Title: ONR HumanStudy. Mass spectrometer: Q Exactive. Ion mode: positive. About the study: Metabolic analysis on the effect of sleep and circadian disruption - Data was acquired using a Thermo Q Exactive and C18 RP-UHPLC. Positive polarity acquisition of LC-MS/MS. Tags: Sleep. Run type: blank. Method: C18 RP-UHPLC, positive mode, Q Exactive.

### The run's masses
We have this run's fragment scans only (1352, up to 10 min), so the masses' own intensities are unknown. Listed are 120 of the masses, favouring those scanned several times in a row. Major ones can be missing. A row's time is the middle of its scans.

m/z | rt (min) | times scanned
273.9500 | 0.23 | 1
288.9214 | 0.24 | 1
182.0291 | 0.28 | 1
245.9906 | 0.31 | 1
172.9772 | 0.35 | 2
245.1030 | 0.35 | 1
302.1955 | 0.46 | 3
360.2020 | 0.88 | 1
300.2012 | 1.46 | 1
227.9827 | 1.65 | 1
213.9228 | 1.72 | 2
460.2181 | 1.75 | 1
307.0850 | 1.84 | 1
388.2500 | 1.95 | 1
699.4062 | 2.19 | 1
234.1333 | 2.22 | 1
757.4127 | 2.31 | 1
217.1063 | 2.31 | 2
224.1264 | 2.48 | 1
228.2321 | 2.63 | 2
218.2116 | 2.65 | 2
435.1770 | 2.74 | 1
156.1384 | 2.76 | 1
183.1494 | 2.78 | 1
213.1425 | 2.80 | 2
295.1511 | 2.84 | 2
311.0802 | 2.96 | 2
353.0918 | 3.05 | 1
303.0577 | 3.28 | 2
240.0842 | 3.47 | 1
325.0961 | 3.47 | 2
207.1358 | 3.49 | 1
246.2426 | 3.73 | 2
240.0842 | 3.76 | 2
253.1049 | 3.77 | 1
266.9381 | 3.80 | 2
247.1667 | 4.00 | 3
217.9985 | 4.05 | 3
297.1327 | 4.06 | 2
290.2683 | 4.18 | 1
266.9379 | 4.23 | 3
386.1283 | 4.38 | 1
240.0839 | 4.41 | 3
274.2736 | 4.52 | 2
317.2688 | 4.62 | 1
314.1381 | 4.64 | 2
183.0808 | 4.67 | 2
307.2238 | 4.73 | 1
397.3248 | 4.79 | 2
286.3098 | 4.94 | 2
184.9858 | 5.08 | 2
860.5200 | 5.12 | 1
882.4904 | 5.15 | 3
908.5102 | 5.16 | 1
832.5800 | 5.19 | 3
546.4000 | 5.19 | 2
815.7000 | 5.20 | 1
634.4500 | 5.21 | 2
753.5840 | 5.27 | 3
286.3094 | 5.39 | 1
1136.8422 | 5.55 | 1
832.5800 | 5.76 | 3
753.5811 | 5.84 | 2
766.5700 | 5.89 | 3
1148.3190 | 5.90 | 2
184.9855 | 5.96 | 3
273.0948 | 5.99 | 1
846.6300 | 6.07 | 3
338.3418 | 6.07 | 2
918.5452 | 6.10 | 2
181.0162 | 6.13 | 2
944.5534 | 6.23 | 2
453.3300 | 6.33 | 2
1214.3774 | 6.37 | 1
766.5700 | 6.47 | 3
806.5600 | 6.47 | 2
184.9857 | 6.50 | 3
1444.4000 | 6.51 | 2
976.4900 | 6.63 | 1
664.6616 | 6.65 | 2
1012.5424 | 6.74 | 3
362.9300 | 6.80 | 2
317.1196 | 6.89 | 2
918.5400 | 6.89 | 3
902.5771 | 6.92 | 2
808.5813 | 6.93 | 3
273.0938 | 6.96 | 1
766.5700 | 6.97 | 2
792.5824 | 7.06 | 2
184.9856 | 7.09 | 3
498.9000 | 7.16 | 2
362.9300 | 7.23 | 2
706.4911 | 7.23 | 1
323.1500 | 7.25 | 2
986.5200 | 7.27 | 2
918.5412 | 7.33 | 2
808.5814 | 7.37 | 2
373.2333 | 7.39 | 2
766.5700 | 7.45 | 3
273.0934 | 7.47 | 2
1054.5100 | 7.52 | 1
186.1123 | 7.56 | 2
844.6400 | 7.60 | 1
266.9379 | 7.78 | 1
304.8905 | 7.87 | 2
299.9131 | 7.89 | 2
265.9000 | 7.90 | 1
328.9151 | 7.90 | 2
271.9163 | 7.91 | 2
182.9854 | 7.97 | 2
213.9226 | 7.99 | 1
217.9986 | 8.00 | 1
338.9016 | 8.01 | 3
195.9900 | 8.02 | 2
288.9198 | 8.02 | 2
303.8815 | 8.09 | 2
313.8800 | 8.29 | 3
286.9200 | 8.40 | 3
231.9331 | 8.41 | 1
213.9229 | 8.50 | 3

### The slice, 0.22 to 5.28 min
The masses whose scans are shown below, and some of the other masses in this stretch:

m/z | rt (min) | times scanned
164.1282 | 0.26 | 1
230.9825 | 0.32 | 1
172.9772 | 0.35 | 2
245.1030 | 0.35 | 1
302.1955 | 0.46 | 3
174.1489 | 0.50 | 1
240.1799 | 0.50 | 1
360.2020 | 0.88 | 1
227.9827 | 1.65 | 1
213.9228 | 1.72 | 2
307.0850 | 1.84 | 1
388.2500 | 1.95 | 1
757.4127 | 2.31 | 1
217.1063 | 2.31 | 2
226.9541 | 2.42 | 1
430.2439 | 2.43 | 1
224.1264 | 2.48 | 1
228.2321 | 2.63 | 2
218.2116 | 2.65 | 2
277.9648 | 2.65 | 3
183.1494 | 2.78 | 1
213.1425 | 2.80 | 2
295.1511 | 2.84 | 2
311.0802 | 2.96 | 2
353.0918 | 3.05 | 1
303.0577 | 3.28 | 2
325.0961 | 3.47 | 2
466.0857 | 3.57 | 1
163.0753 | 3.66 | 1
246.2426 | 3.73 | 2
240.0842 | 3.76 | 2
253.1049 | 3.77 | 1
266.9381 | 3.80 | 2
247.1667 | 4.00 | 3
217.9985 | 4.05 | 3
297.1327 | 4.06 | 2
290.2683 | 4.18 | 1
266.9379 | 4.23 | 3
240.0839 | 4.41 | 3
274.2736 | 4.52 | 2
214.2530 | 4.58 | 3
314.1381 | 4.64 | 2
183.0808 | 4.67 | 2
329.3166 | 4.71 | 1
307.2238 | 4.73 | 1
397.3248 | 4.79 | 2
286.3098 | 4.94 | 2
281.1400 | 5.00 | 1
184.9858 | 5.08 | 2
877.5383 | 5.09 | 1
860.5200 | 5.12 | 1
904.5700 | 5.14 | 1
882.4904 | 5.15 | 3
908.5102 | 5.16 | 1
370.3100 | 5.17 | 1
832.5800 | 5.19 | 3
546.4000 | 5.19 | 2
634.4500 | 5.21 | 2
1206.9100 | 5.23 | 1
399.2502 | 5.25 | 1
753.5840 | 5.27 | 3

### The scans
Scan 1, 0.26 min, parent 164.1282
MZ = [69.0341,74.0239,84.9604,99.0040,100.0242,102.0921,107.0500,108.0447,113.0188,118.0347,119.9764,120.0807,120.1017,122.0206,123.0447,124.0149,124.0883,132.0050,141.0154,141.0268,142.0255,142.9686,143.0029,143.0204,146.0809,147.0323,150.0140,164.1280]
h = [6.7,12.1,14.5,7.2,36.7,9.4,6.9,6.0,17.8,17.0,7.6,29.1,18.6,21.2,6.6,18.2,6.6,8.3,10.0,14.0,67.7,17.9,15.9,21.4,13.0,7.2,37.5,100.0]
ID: Tentative composition C7H18NO3+. Much of the strong signal is not assigned to this ion.

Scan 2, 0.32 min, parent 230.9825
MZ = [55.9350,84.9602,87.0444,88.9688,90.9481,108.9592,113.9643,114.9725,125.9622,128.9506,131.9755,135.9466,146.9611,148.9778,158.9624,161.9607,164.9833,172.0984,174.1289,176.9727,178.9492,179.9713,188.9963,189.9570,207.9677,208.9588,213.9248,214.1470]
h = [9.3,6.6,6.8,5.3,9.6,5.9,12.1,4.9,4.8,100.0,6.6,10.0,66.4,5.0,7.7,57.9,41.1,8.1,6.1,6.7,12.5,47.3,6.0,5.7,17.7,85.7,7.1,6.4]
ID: Likely inorganic or metal-containing ion.

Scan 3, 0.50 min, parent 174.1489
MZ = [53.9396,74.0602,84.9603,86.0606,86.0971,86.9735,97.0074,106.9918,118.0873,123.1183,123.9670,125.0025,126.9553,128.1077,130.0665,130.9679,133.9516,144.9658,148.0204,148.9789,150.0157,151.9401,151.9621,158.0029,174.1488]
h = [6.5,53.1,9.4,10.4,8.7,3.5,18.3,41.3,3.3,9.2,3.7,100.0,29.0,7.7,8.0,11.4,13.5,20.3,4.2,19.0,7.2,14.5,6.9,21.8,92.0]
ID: Tentative composition C9H20NO2+. This spectrum alone may not be enough to confirm it. Much of the strong signal is not assigned to this ion.

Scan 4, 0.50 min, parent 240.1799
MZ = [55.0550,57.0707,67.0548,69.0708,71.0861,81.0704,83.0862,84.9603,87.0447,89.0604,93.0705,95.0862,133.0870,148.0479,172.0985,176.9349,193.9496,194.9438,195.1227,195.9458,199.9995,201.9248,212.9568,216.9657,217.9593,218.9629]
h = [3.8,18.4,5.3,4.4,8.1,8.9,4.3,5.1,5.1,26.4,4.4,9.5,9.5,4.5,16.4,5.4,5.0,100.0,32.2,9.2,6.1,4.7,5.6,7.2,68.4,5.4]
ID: C10H26NO5+; most likely C10H22O5 as [M+NH4]+. No structure assigned. Much of the strong signal is not assigned to this ion.

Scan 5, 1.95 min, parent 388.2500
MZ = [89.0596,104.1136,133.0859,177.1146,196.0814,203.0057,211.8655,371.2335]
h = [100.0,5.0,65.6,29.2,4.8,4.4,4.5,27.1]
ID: Likely siloxane background ion. A better scan would help confirm this.

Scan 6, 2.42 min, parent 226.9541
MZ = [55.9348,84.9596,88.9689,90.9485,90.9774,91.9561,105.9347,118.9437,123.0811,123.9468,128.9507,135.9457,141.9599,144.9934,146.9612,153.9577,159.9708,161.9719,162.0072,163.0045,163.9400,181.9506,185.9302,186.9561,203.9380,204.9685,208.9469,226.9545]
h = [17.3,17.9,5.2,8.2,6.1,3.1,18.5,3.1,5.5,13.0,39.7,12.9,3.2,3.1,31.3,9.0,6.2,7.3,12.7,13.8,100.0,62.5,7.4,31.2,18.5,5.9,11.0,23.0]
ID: Likely salt cluster ion.

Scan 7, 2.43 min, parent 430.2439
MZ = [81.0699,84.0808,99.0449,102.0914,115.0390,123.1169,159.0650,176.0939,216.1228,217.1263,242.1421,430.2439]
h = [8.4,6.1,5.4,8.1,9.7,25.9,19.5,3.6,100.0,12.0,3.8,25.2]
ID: Likely COC(=O)CCC(=O)OCCN1C(C)(C)CC(OC(=O)CCC(=O)OC)CC1(C)C (C21H35NO8, [M+H]+). Class: Carboxylic acids and derivatives.
Structure candidates for C21H35NO8 [M+H]+, most likely first:
  COC(=O)CCC(=O)OCCN1C(C)(C)CC(OC(=O)CCC(=O)OC)CC1(C)C, p=0.78
  something else, p=0.22
Fragment ions:
  430.2439 = C21H36NO8+ (precursor)
  216.1228 = C10H18NO4+
  159.0650 = C7H11O4+ from *CCOC(=O)CCC(=O)OC
  123.1169 = C9H15+
  115.0390 = C5H7O3+ from *C(=O)CCC(=O)OC
  102.0914 = C5H12NO+
  99.0449 = C5H7O2+
  84.0808 = C5H10N+ tetrahydropyridinium (piperidine type)
  81.0699 = C6H9+

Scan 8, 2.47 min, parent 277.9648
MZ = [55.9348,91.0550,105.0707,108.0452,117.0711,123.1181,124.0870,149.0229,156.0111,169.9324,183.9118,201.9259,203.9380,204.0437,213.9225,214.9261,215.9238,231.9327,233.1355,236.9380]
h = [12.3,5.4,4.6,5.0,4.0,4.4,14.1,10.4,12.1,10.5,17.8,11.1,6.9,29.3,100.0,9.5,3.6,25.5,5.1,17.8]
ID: Likely inorganic or metal-containing ion.

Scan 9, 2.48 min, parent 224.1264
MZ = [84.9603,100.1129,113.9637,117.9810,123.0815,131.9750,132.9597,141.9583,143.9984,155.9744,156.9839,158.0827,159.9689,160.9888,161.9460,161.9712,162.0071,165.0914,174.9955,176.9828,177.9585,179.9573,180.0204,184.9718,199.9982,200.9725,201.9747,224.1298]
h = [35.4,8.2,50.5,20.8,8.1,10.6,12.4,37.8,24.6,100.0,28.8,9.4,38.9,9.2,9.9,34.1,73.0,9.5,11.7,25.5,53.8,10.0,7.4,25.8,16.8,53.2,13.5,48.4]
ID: Ion formula C10H19NNaO3+; adduct and structure open. This ion alone may not settle the call. Much of the strong signal is not assigned to this ion.

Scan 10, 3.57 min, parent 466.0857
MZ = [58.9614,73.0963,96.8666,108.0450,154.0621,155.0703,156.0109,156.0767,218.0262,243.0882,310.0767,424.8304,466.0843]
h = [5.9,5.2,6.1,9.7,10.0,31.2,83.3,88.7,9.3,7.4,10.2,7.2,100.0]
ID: Likely COc1cc(NS(=O)(=O)c2ccc(NS(=O)(=O)c3ccc(N)cc3)cc2)nc(OC)n1 (C18H19N5O6S2, [M+H]+). Class: Benzene and substituted derivatives.
Structure candidates for C18H19N5O6S2 [M+H]+, most likely first:
  COc1cc(NS(=O)(=O)c2ccc(NS(=O)(=O)c3ccc(N)cc3)cc2)nc(OC)n1, p=0.74
  something else, p=0.26
Fragment ions:
  466.0843 = C18H20N5O6S2+ (precursor)
  156.0767 = C6H10N3O2+ from *Nc1cc(OC)nc(OC)n1
  156.0109 = C6H6NO2S+ from *S(=O)(=O)c1ccc(N)cc1
  155.0703 = C8H11O3+
  108.0450 = C6H6NO+

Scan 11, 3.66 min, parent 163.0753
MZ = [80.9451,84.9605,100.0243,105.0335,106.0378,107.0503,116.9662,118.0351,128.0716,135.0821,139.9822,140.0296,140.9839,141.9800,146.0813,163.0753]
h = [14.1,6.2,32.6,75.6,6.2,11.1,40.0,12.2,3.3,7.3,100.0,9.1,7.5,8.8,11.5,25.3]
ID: Ion formula C10H11O2+; adduct and structure open. A better scan would help confirm this. Much of the strong signal is not assigned to this ion.

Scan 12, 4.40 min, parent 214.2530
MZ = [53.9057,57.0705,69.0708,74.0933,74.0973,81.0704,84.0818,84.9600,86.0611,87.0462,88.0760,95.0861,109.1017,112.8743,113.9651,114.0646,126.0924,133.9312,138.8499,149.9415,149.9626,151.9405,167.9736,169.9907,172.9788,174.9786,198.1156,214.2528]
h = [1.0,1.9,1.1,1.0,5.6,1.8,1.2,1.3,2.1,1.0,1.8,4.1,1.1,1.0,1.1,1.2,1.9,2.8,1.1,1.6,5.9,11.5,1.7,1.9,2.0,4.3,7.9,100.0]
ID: Ion formula C14H32N+; adduct and structure open.

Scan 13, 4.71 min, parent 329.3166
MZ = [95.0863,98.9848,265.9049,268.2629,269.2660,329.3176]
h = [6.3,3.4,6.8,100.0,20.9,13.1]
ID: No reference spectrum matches. Tentative formulas, best first: C19H41N2O2+, score 0.27.

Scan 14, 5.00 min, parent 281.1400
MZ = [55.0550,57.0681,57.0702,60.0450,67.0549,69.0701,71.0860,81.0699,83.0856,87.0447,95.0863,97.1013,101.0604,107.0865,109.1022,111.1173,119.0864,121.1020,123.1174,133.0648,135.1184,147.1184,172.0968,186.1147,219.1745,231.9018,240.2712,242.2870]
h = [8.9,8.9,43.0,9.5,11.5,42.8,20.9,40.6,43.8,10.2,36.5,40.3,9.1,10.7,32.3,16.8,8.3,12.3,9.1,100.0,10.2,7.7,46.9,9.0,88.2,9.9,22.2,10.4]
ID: Tentative composition C15H21O5+. A better scan would help confirm this.
Fragment ions:
  133.0648 = C9H9O+
  123.1174 = C9H15+
  121.1020 = C9H13+
  119.0864 = C9H11+
  111.1173 = C8H15+
  109.1022 = C8H13+
  107.0865 = C8H11+
  101.0604 = C5H9O2+
  97.1013 = C7H13+
  95.0863 = C7H11+
  87.0447 = C4H7O2+
  83.0856 = C6H11+
  81.0699 = C6H9+
  71.0860 = C5H11+
  69.0701 = C5H9+
  67.0549 = C5H7+
  57.0702 = C4H9+
  55.0550 = C4H7+

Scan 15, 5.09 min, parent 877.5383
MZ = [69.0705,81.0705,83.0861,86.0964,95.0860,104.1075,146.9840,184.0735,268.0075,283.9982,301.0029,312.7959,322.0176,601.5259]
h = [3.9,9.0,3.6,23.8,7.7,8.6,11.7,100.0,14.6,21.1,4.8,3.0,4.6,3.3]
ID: Tentative composition C48H79NO11P+. The selected precursor is its M+1 isotope peak.

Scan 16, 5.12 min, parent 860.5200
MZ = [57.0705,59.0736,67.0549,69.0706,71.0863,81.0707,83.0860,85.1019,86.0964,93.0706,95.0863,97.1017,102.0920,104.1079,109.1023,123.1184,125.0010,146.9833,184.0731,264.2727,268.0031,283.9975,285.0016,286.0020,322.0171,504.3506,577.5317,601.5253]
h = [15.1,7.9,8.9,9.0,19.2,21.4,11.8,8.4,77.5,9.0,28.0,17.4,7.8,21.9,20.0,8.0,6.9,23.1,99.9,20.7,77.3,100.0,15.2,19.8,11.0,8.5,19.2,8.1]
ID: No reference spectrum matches. No confident formula.

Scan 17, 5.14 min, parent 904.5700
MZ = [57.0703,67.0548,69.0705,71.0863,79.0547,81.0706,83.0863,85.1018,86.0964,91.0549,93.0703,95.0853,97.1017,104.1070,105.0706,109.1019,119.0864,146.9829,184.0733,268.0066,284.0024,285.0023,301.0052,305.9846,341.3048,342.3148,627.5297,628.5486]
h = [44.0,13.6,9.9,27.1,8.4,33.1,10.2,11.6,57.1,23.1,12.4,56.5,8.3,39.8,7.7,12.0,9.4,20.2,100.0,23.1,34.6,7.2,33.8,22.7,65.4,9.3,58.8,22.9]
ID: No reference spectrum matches. No confident formula.

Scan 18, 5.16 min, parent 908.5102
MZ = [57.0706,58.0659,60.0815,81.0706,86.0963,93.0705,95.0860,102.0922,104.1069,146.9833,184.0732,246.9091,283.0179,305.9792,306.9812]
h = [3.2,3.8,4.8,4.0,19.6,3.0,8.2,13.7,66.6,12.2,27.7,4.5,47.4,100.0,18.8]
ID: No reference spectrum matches. No confident formula.

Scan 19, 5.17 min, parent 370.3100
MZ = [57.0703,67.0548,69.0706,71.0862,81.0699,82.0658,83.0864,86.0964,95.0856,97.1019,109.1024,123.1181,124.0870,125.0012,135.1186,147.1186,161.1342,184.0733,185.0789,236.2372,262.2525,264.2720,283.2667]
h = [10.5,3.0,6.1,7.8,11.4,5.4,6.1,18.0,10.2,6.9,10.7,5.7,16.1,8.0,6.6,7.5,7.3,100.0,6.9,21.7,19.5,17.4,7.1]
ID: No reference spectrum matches. No confident formula.

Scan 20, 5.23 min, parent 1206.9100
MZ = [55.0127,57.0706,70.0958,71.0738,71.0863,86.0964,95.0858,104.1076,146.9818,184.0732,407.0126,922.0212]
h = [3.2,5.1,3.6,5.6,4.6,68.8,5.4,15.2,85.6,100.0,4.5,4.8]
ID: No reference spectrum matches. No confident formula.

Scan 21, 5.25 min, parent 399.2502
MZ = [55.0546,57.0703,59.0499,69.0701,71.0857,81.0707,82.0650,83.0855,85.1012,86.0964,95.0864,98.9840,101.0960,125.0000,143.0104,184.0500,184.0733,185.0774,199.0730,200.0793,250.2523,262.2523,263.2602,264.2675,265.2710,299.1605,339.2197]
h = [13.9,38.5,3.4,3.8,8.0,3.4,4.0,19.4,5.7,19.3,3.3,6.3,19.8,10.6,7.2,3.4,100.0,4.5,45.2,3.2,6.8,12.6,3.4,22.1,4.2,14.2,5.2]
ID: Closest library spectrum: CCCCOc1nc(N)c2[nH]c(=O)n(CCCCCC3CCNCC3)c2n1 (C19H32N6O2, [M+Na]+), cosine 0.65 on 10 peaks; too weak to name it. No confident formula.

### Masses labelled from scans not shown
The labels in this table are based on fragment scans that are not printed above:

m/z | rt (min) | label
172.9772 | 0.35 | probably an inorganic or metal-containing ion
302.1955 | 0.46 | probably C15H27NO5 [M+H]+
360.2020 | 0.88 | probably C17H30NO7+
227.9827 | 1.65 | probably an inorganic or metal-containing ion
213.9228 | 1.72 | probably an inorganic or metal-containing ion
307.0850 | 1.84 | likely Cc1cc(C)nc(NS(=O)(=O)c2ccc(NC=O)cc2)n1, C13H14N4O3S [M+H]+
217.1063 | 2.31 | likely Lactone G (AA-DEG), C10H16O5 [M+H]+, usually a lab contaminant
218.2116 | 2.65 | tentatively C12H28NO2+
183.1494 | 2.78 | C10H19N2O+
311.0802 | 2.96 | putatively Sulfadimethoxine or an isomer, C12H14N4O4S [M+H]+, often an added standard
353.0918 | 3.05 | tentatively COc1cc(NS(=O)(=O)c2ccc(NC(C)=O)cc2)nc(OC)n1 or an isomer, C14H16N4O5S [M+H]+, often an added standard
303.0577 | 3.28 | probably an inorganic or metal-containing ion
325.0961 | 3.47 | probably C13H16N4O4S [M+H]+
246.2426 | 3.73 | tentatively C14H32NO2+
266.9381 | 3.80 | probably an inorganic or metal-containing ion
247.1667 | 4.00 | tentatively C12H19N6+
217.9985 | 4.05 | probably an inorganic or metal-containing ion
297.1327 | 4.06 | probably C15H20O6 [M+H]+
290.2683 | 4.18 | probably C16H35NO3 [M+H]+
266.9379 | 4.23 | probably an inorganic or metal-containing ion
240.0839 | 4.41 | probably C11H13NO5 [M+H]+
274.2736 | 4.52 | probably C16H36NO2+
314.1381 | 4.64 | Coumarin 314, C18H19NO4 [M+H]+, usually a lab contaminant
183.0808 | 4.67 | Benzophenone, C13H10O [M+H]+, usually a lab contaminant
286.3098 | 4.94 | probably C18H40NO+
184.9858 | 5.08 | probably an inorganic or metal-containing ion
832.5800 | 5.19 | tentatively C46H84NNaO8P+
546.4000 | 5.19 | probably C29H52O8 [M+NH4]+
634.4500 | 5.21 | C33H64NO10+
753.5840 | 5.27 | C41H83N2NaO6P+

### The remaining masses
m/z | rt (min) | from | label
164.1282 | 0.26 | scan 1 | tentatively C7H18NO3+ (the spectrum may be mixed)
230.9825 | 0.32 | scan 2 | probably an inorganic or metal-containing ion
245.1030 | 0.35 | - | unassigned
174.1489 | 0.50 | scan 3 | tentatively C9H20NO2+ (the spectrum may be mixed)
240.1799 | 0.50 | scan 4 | probably C10H22O5 [M+NH4]+ (the spectrum may be mixed)
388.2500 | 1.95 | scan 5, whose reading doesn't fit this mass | unassigned
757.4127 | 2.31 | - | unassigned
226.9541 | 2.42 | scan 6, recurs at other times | probably a salt cluster ion (perhaps background, or a peak's tail)
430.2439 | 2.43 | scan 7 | likely COC(=O)CCC(=O)OCCN1C(C)(C)CC(OC(=O)CCC(=O)OC)CC1(C)C, C21H35NO8 [M+H]+, usually a lab contaminant
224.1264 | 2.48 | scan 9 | probably C10H19NNaO3+ (the spectrum may be mixed)
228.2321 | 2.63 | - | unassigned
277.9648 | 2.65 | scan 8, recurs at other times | probably an inorganic or metal-containing ion (perhaps background, or a peak's tail)
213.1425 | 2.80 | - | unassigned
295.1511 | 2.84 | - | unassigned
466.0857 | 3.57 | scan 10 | likely COc1cc(NS(=O)(=O)c2ccc(NS(=O)(=O)c3ccc(N)cc3)cc2)nc(OC)n1, C18H19N5O6S2 [M+H]+, often an added standard
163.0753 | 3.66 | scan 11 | probably C10H11O2+ (the spectrum may be mixed)
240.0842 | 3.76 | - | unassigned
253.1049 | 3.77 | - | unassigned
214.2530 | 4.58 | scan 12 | probably C14H32N+
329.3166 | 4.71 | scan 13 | unassigned
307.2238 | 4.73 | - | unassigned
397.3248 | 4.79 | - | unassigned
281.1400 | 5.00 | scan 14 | tentatively C15H21O5+
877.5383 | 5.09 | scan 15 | perhaps an isotope peak of C48H79NO11P+
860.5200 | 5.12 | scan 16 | unassigned
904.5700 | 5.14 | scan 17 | unassigned
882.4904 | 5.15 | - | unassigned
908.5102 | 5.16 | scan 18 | unassigned
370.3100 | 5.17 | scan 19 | unassigned
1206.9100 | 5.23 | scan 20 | unassigned
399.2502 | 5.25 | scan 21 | unassigned